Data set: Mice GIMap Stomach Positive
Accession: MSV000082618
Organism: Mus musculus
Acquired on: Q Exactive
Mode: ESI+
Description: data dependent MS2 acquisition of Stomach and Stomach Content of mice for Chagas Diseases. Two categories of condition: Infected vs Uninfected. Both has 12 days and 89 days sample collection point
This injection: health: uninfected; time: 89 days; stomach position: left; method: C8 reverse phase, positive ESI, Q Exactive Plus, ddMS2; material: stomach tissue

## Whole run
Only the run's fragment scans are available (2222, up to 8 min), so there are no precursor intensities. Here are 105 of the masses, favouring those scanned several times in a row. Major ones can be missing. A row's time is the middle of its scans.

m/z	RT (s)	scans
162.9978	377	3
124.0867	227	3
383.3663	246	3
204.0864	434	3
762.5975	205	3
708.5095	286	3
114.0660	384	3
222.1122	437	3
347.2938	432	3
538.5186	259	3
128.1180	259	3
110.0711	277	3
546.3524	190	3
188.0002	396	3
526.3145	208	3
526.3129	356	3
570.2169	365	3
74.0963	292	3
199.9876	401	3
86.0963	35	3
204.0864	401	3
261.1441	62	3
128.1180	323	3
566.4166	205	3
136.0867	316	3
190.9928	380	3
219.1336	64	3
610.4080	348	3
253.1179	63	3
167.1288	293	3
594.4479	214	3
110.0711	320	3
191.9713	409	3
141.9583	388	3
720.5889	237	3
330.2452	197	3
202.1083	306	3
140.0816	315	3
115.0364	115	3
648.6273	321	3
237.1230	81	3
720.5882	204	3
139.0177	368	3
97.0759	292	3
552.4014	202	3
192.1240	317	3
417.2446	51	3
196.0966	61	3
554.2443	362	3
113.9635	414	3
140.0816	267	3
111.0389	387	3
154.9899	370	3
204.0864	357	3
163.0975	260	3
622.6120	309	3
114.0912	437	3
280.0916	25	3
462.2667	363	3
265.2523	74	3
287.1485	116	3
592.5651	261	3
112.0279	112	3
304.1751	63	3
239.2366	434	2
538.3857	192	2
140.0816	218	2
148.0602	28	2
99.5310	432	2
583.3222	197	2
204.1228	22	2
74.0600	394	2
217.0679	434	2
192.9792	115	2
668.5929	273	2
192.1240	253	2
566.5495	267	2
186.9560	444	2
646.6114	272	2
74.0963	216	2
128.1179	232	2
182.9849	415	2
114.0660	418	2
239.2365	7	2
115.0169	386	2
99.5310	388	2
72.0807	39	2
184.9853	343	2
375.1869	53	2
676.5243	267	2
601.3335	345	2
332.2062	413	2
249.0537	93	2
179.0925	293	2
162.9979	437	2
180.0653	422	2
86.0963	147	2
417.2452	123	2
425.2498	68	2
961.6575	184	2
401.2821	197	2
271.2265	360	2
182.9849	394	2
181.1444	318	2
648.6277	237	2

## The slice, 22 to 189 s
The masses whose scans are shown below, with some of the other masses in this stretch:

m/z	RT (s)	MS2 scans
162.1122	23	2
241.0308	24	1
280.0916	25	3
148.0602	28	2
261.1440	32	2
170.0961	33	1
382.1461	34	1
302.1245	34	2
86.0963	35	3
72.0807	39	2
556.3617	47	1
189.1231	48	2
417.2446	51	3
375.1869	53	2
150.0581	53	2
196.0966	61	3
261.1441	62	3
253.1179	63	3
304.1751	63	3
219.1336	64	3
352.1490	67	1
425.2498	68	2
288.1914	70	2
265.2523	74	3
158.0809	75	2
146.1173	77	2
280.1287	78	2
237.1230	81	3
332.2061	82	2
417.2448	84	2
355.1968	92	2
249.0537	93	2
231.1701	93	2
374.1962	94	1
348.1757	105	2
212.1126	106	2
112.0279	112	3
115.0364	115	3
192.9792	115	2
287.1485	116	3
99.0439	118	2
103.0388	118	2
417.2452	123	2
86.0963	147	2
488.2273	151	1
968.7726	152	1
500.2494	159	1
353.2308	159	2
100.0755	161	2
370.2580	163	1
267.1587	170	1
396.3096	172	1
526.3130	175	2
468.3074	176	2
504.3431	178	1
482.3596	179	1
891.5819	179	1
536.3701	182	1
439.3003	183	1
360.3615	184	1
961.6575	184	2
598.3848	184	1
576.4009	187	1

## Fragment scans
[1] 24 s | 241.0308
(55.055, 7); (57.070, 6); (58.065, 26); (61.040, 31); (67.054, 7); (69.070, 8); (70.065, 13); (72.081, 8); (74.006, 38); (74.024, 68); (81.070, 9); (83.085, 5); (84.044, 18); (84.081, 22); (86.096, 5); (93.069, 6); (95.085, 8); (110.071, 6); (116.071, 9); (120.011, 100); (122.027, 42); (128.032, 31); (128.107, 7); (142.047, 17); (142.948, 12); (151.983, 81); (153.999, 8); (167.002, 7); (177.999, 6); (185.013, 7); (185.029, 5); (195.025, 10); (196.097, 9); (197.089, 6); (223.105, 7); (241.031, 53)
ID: Likely Cystine, NC(CSSCC(N)C(=O)O)C(=O)O (C6H12N2O4S2, [M+H]+). Class: Carboxylic acids and derivatives.
Possible structures for C6H12N2O4S2 [M+H]+ (probability):
Cystine, NC(CSSCC(N)C(=O)O)C(=O)O: 84%
NC(CSSCC(N)C(=O)O)OC=O: 4%
none of these: 12%
Fragment ions:
241.031 = C6H13N2O4S2+ (precursor)
195.025 = C5H11N2O2S2+ (loss of CH2O2)
185.029 = C5H13O3S2+ (loss of CN2O)
177.999 = C5H8NO2S2+ (loss of CH5NO2)
153.999 = C3H8NO2S2+ (loss of C3H5NO2)
151.983 = C3H6NO2S2+ (loss of C3H7NO2)
122.027 = C3H8NO2S+
120.011 = C3H6NO2S+
116.071 = C5H10NO2+
86.096 = C5H12N+
84.081 = C5H10N+
84.044 = C4H6NO+
83.085 = C6H11+
81.070 = C6H9+
74.024 = C2H4NO2+
74.006 = C2H4NS+
72.081 = C4H10N+
70.065 = C4H8N+
69.070 = C5H9+
67.054 = C5H7+
58.065 = C3H8N+
57.070 = C4H9+
55.055 = C4H7+

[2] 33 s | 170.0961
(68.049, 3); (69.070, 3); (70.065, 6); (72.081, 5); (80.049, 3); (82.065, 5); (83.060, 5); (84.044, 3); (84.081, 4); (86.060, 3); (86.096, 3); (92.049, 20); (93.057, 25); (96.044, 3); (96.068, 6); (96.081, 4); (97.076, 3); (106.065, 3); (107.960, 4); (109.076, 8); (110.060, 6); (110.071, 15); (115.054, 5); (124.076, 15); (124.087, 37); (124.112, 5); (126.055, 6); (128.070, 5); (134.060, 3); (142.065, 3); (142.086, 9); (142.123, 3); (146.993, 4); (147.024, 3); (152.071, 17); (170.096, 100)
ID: Ion formula C12H12N+; adduct and structure open.

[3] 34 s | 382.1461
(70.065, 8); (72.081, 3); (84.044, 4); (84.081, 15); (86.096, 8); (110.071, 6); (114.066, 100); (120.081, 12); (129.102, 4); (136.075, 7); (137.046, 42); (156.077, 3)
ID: Fragments with one fitting formula: 137.046 C5H5N4O+, 136.075 C8H10NO+, 120.081 C8H10N+, 114.066 C4H8N3O+, 110.071 C5H8N3+, 86.096 C5H12N+, 84.081 C5H10N+, 70.065 C4H8N+. Candidate ion formulas, none certain: C14H20N7O6+ 0.23.

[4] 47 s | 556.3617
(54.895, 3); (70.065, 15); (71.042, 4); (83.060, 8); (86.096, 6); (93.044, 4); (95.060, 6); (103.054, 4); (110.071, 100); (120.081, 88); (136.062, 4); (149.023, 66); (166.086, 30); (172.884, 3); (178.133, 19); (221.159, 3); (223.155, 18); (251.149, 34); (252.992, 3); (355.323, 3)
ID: Ion formula probably C33H50NO6+.
Fragment ions:
251.149 = C11H23O6+
166.086 = C9H12NO2+
149.023 = C8H5O3+
120.081 = C8H10N+
103.054 = C8H7+
86.096 = C5H12N+
70.065 = C4H8N+

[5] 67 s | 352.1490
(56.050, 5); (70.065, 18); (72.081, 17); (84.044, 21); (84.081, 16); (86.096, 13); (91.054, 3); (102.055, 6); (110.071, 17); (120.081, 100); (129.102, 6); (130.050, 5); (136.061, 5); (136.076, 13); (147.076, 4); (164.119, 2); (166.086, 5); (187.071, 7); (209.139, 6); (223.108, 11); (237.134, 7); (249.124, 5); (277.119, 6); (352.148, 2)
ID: Likely formula C16H21N3O6 ([M+H]+, ion C16H22N3O6+).
Possible structures for C16H21N3O6 [M+H]+ (probability):
Gly-Phe-Glu, NCC(=O)NC(Cc1ccccc1)C(=O)NC(CCC(=O)O)C(=O)O: 7%
Phe-Glu-Gly, NC(Cc1ccccc1)C(=O)NC(CCC(=O)O)C(=O)NCC(=O)O: 4%
none of these: 89%
Fragment ions:
352.148 = C16H22N3O6+ (precursor)
277.119 = C14H17N2O4+ (loss of C2H5NO2)
249.124 = C13H17N2O3+
223.108 = C11H15N2O3+
187.071 = C7H11N2O4+
166.086 = C9H12NO2+
147.076 = C5H11N2O3+
136.076 = C8H10NO+
130.050 = C5H8NO3+
129.102 = C6H13N2O+
120.081 = C8H10N+
110.071 = C5H8N3+
102.055 = C4H8NO2+
86.096 = C5H12N+
84.081 = C5H10N+
84.044 = C4H6NO+
72.081 = C4H10N+
70.065 = C4H8N+
56.050 = C3H6N+

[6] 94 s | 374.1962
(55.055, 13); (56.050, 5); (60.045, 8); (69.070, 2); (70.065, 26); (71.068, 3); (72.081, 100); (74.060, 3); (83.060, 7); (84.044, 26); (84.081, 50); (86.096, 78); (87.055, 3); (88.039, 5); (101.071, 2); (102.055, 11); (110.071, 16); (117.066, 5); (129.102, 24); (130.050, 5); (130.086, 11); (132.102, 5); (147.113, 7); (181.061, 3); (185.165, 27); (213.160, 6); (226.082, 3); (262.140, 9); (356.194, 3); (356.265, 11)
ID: Fragments with one fitting formula: 147.113 C6H15N2O2+, 132.102 C6H14NO2+, 130.086 C6H12NO2+, 129.102 C6H13N2O+, 110.071 C5H8N3+, 102.055 C4H8NO2+, 88.039 C3H6NO2+, 86.096 C5H12N+, 84.081 C5H10N+, 84.044 C4H6NO+, 83.060 C4H7N2+, 72.081 C4H10N+, 70.065 C4H8N+, 60.045 C2H6NO+, 55.055 C4H7+. Commonly read as 110.071 (histidine immonium), 86.096 (leucine or isoleucine immonium), 84.081 (lysine or pipecolate immonium), though other structures fit. Candidate ion formulas, none certain: C14H28N7O3S+ 0.09.

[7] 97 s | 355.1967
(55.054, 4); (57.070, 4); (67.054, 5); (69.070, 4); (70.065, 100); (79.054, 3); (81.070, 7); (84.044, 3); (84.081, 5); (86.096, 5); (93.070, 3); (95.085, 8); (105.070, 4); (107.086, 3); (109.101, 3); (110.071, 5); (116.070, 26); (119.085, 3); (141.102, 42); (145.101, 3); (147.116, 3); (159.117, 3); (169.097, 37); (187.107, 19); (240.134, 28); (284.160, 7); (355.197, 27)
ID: Likely CC(N)C(=O)N1CCCC1C(=O)NC(C)C(=O)N1CCCC1C(=O)O or a close isomer (C16H26N4O5, [M+H]+).
Fragment ions:
355.197 = C16H27N4O5+ (precursor)
284.160 = C13H22N3O4+ (loss of C3H5NO)
240.134 = C11H18N3O3+
187.107 = C8H15N2O3+
169.097 = C8H13N2O2+
141.102 = C7H13N2O+
116.070 = C5H10NO2+
110.071 = C5H8N3+
105.070 = C8H9+
95.085 = C7H11+
86.096 = C5H12N+
84.081 = C5H10N+
81.070 = C6H9+
70.065 = C4H8N+
67.054 = C5H7+
55.054 = C4H7+

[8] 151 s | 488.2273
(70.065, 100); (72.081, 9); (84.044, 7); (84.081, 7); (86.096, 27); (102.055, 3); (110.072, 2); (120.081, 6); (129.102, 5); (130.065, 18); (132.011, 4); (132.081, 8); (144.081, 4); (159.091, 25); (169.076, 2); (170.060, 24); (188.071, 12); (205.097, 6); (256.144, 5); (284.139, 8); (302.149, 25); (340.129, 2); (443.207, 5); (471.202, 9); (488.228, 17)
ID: Likely NC(Cc1c[nH]c2ccccc12)C(=O)N1CCCC1C(=O)NC(Cc1c[nH]c2ccccc12)C(=O)O or a close isomer (C27H29N5O4, [M+H]+).
Fragment ions:
488.228 = C27H30N5O4+ (precursor)
471.202 = C27H27N4O4+ (loss of NH3)
443.207 = C26H27N4O3+ (loss of CH3NO)
302.149 = C16H20N3O3+
284.139 = C16H18N3O2+
256.144 = C15H18N3O+
205.097 = C11H13N2O2+
188.071 = C11H10NO2+
170.060 = C11H8NO+
159.091 = C10H11N2+
132.081 = C9H10N+
130.065 = C9H8N+
129.102 = C6H13N2O+
120.081 = C8H10N+
86.096 = C5H12N+
84.081 = C5H10N+
84.044 = C4H6NO+
72.081 = C4H10N+
70.065 = C4H8N+

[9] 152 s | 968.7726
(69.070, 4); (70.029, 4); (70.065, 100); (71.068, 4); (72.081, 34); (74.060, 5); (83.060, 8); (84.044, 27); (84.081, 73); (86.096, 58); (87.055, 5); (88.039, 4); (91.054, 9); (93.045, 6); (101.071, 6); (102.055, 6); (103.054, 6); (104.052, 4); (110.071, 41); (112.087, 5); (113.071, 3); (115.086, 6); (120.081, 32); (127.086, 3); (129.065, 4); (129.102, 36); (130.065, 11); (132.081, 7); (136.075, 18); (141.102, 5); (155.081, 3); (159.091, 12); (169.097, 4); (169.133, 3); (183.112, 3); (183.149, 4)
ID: Fragments with one fitting formula: 159.091 C10H11N2+, 141.102 C7H13N2O+, 136.075 C8H10NO+, 132.081 C9H10N+, 130.065 C9H8N+, 129.102 C6H13N2O+, 120.081 C8H10N+, 115.086 C5H11N2O+, 112.087 C5H10N3+, 110.071 C5H8N3+, 103.054 C8H7+, 102.055 C4H8NO2+, 101.071 C4H9N2O+, 93.045 C5H5N2+, 91.054 C7H7+, 87.055 C3H7N2O+, 86.096 C5H12N+, 84.081 C5H10N+, 84.044 C4H6NO+, 83.060 C4H7N2+, 74.060 C3H8NO+, 72.081 C4H10N+, 70.065 C4H8N+. Commonly read as 136.075 (tyrosine immonium), 120.081 (phenylalanine immonium), 110.071 (histidine immonium), though other structures fit.

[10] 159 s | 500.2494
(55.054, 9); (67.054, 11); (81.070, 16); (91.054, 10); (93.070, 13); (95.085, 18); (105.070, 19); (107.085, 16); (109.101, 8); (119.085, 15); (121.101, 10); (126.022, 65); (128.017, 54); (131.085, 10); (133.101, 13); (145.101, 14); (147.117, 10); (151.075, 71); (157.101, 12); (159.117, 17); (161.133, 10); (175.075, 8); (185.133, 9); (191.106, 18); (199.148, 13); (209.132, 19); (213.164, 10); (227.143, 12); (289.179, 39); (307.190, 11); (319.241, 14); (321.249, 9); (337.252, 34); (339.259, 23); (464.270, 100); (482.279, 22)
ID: Ion formula probably C24H38NO10+. This spectrum alone may not be enough to confirm it.
Fragment ions:
307.190 = C18H27O4+
289.179 = C18H25O3+
227.143 = C16H19O+
213.164 = C16H21+
209.132 = C16H17+
199.148 = C15H19+
191.106 = C12H15O2+
185.133 = C14H17+
175.075 = C11H11O2+
161.133 = C12H17+
159.117 = C12H15+
157.101 = C12H13+
151.075 = C9H11O2+
147.117 = C11H15+
145.101 = C11H13+
133.101 = C10H13+
131.085 = C10H11+
121.101 = C9H13+
119.085 = C9H11+
109.101 = C8H13+
107.085 = C8H11+
105.070 = C8H9+
95.085 = C7H11+
93.070 = C7H9+
91.054 = C7H7+
81.070 = C6H9+
67.054 = C5H7+
55.054 = C4H7+

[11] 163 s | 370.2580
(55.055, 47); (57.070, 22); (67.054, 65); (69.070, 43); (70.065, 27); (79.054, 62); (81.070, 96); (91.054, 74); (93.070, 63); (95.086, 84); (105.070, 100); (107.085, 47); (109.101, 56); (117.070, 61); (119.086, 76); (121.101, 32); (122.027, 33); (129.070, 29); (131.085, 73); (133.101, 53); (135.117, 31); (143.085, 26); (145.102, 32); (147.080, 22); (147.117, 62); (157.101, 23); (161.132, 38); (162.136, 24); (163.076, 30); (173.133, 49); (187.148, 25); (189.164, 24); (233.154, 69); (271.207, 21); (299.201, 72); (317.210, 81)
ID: Ion formula C20H36NO5+; adduct and structure open.
Fragment ions:
317.210 = C20H29O3+ (loss of 2 H2O + NH3)
299.201 = C20H27O2+
189.164 = C14H21+
187.148 = C14H19+
173.133 = C13H17+
163.076 = C10H11O2+
161.132 = C12H17+
157.101 = C12H13+
147.117 = C11H15+
147.080 = C10H11O+
145.102 = C11H13+
143.085 = C11H11+
135.117 = C10H15+
133.101 = C10H13+
131.085 = C10H11+
129.070 = C10H9+
121.101 = C9H13+
119.086 = C9H11+
117.070 = C9H9+
109.101 = C8H13+
107.085 = C8H11+
105.070 = C8H9+
95.086 = C7H11+
93.070 = C7H9+
91.054 = C7H7+
81.070 = C6H9+
79.054 = C6H7+
69.070 = C5H9+
67.054 = C5H7+
57.070 = C4H9+
55.055 = C4H7+

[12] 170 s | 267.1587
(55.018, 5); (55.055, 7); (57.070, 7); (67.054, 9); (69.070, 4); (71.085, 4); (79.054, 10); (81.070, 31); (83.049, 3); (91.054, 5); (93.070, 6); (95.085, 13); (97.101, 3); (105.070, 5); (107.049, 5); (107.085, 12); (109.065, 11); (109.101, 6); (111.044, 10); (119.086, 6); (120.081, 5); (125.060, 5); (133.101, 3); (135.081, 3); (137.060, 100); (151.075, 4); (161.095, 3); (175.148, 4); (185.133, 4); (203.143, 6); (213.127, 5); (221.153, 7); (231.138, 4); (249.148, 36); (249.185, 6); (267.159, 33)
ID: Ion formula C15H23O4+; adduct and structure open.
Fragment ions:
267.159 = C15H23O4+ (precursor)
249.148 = C15H21O3+ (loss of H2O)
221.153 = C14H21O2+ (loss of CH2O2)
213.127 = C15H17O+ (loss of 3 H2O)
203.143 = C14H19O+ (loss of CH2O2 + H2O)
185.133 = C14H17+
137.060 = C8H9O2+
125.060 = C7H9O2+
119.086 = C9H11+
111.044 = C6H7O2+
109.101 = C8H13+
109.065 = C7H9O+
107.085 = C8H11+
107.049 = C7H7O+
105.070 = C8H9+
95.085 = C7H11+
93.070 = C7H9+
91.054 = C7H7+
81.070 = C6H9+
79.054 = C6H7+
67.054 = C5H7+
57.070 = C4H9+
55.055 = C4H7+
55.018 = C3H3O+

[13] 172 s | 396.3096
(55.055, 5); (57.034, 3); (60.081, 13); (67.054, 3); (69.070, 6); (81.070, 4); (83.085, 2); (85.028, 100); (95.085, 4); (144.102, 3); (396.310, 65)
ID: Ion formula C23H42NO4+; adduct and structure open.
Fragment ions:
396.310 = C23H42NO4+ (precursor)
85.028 = C4H5O2+
81.070 = C6H9+
69.070 = C5H9+
60.081 = C3H10N+
55.055 = C4H7+

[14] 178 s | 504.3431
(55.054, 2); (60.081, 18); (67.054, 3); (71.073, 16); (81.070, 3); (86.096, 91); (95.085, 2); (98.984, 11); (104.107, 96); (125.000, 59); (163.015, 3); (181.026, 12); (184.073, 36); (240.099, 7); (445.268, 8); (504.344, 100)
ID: Likely formula C26H50NO6P ([M+H]+, ion C26H51NO6P+).
Fragment ions:
504.344 = C26H51NO6P+ (precursor)
240.099 = C8H19NO5P+
184.073 = C5H15NO4P+
181.026 = C5H10O5P+
125.000 = C2H6O4P+
104.107 = C5H14NO+
98.984 = H4O4P+
86.096 = C5H12N+
60.081 = C3H10N+

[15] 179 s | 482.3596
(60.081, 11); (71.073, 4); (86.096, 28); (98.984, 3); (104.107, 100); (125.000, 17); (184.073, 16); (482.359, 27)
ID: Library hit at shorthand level: LPC O-16:0 | C24H52NO6P | [M+H]+.
Fragment ions:
482.359 = C24H53NO6P+ (precursor)
184.073 = C5H15NO4P+
125.000 = C2H6O4P+
104.107 = C5H14NO+
86.096 = C5H12N+
60.081 = C3H10N+

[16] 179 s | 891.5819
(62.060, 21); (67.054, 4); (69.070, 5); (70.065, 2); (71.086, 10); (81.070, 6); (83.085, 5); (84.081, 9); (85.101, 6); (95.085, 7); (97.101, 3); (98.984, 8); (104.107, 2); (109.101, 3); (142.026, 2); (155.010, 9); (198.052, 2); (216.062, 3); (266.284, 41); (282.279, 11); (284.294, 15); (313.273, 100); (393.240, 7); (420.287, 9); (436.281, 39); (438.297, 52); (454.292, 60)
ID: Fragments with one fitting formula: 95.085 C7H11+, 85.101 C6H13+, 84.081 C5H10N+, 83.085 C6H11+, 81.070 C6H9+, 71.086 C5H11+, 62.060 C2H8NO+.

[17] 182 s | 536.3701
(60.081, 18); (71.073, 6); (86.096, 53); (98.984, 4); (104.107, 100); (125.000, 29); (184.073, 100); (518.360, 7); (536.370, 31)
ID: lysophosphatidylcholine; LPC 19:1; C27H54NO7P; [M+H]+. Double-bond position and branching are not determined.
Fragment ions:
536.370 = C27H55NO7P+ (precursor)
518.360 = C27H53NO6P+ (loss of H2O)
184.073 = C5H15NO4P+
125.000 = C2H6O4P+
104.107 = C5H14NO+
86.096 = C5H12N+
60.081 = C3H10N+

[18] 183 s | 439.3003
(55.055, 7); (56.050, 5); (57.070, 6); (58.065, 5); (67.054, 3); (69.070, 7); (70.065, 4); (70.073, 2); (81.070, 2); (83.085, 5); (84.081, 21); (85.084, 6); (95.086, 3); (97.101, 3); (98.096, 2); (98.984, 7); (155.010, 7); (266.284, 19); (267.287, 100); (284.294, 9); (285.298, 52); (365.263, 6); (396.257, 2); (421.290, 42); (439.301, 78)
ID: Ion formula C21H45NO6P+; adduct and structure open. The selected precursor is its M+1 isotope peak.

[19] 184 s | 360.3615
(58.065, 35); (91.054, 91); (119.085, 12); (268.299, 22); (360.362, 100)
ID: Likely formula C25H46N ([M]+, ion C25H46N+). Class: Benzene and substituted derivatives.
Possible structures for C25H46N [M]+ (probability):
(4-ethylphenyl)methyl-dimethyl-tetradecylazanium, CCCCCCCCCCCCCC[N+](C)(C)Cc1ccc(CC)cc1: 49%
Cetalkonium, CCCCCCCCCCCCCCCC[N+](C)(C)Cc1ccccc1: 13%
none of these: 38%
Fragment ions:
360.362 = C25H46N+ (precursor)
268.299 = C18H38N+ (loss of C7H8)
119.085 = C9H11+
91.054 = C7H7+
58.065 = C3H8N+

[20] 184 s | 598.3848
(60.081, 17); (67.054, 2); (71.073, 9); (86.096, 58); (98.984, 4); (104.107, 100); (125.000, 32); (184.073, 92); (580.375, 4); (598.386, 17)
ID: Level 3: LPC 24:5 | C32H56NO7P | [M+H]+.
Fragment ions:
598.386 = C32H57NO7P+ (precursor)
580.375 = C32H55NO6P+ (loss of H2O)
184.073 = C5H15NO4P+
125.000 = C2H6O4P+
104.107 = C5H14NO+
98.984 = H4O4P+
86.096 = C5H12N+
60.081 = C3H10N+

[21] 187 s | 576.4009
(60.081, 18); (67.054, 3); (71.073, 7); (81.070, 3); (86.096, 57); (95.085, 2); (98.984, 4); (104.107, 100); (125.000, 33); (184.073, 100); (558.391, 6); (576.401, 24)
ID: LPC 22:2, C30H58NO7P, [M+H]+; lysophosphatidylcholine by its class-specific fragments. Double-bond position and branching are not determined.
Fragment ions:
576.401 = C30H59NO7P+ (precursor)
558.391 = C30H57NO6P+ (loss of H2O)
184.073 = C5H15NO4P+
125.000 = C2H6O4P+
104.107 = C5H14NO+
98.984 = H4O4P+
86.096 = C5H12N+
60.081 = C3H10N+

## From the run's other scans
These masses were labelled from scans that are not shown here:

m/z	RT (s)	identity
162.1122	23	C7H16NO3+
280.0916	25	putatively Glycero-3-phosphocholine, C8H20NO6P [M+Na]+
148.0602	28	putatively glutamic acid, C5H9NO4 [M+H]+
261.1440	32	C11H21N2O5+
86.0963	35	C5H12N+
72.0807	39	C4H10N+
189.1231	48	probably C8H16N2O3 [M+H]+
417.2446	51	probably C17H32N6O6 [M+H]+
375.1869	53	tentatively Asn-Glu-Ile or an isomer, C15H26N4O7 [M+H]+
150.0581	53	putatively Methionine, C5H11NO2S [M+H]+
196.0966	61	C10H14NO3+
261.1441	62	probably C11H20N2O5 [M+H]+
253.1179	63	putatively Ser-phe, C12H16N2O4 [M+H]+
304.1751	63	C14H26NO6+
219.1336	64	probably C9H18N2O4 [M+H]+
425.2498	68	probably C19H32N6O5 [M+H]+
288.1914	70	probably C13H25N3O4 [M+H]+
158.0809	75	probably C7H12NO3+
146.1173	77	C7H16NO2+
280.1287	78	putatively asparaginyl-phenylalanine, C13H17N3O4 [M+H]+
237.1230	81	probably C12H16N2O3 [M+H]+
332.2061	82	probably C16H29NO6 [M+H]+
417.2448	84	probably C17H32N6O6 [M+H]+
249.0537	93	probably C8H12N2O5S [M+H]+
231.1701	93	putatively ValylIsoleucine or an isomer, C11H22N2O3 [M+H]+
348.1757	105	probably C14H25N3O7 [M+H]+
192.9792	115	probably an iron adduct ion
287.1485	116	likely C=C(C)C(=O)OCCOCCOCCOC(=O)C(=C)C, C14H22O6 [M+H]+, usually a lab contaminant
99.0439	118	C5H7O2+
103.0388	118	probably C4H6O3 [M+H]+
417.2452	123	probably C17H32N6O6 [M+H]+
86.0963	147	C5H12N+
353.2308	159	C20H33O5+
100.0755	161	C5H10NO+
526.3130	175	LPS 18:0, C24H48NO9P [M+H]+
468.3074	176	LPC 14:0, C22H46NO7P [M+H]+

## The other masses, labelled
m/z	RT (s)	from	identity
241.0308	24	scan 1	likely Cystine, C6H12N2O4S2 [M+H]+
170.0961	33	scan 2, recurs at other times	probably C12H12N+ (perhaps background, or a peak's tail)
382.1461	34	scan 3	unlabelled
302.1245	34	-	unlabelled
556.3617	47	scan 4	tentatively C33H50NO6+
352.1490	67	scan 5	probably C16H21N3O6 [M+H]+
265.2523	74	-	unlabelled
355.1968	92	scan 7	likely CC(N)C(=O)N1CCCC1C(=O)NC(C)C(=O)N1CCCC1C(=O)O or an isomer, C16H26N4O5 [M+H]+
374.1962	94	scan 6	unlabelled
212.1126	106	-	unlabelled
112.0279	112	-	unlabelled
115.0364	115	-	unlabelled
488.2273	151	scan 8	likely NC(Cc1c[nH]c2ccccc12)C(=O)N1CCCC1C(=O)NC(Cc1c[nH]c2ccccc12)C(=O)O or an isomer, C27H29N5O4 [M+H]+
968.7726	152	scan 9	unlabelled
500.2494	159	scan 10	tentatively C24H38NO10+
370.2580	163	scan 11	C20H36NO5+
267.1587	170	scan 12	C15H23O4+
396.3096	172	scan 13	C23H42NO4+
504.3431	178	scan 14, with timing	probably C26H50NO6P [M+H]+, though it may just be [M+Na]+ of the molecule that gives 482.3596 (putatively LPC O-16:0)
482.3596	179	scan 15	putatively LPC O-16:0, C24H52NO6P [M+H]+
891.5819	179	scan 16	unlabelled
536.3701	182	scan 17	LPC 19:1, C27H54NO7P [M+H]+
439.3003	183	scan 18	perhaps an isotope peak of C21H45NO6P+
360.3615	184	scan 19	probably C25H46N [M]+
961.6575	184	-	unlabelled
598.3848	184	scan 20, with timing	LPC 24:5, C32H56NO7P [M+H]+, though it may just be [M+Na]+ of the molecule that gives 576.4009 (LPC 22:2)
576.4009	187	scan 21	LPC 22:2, C30H58NO7P [M+H]+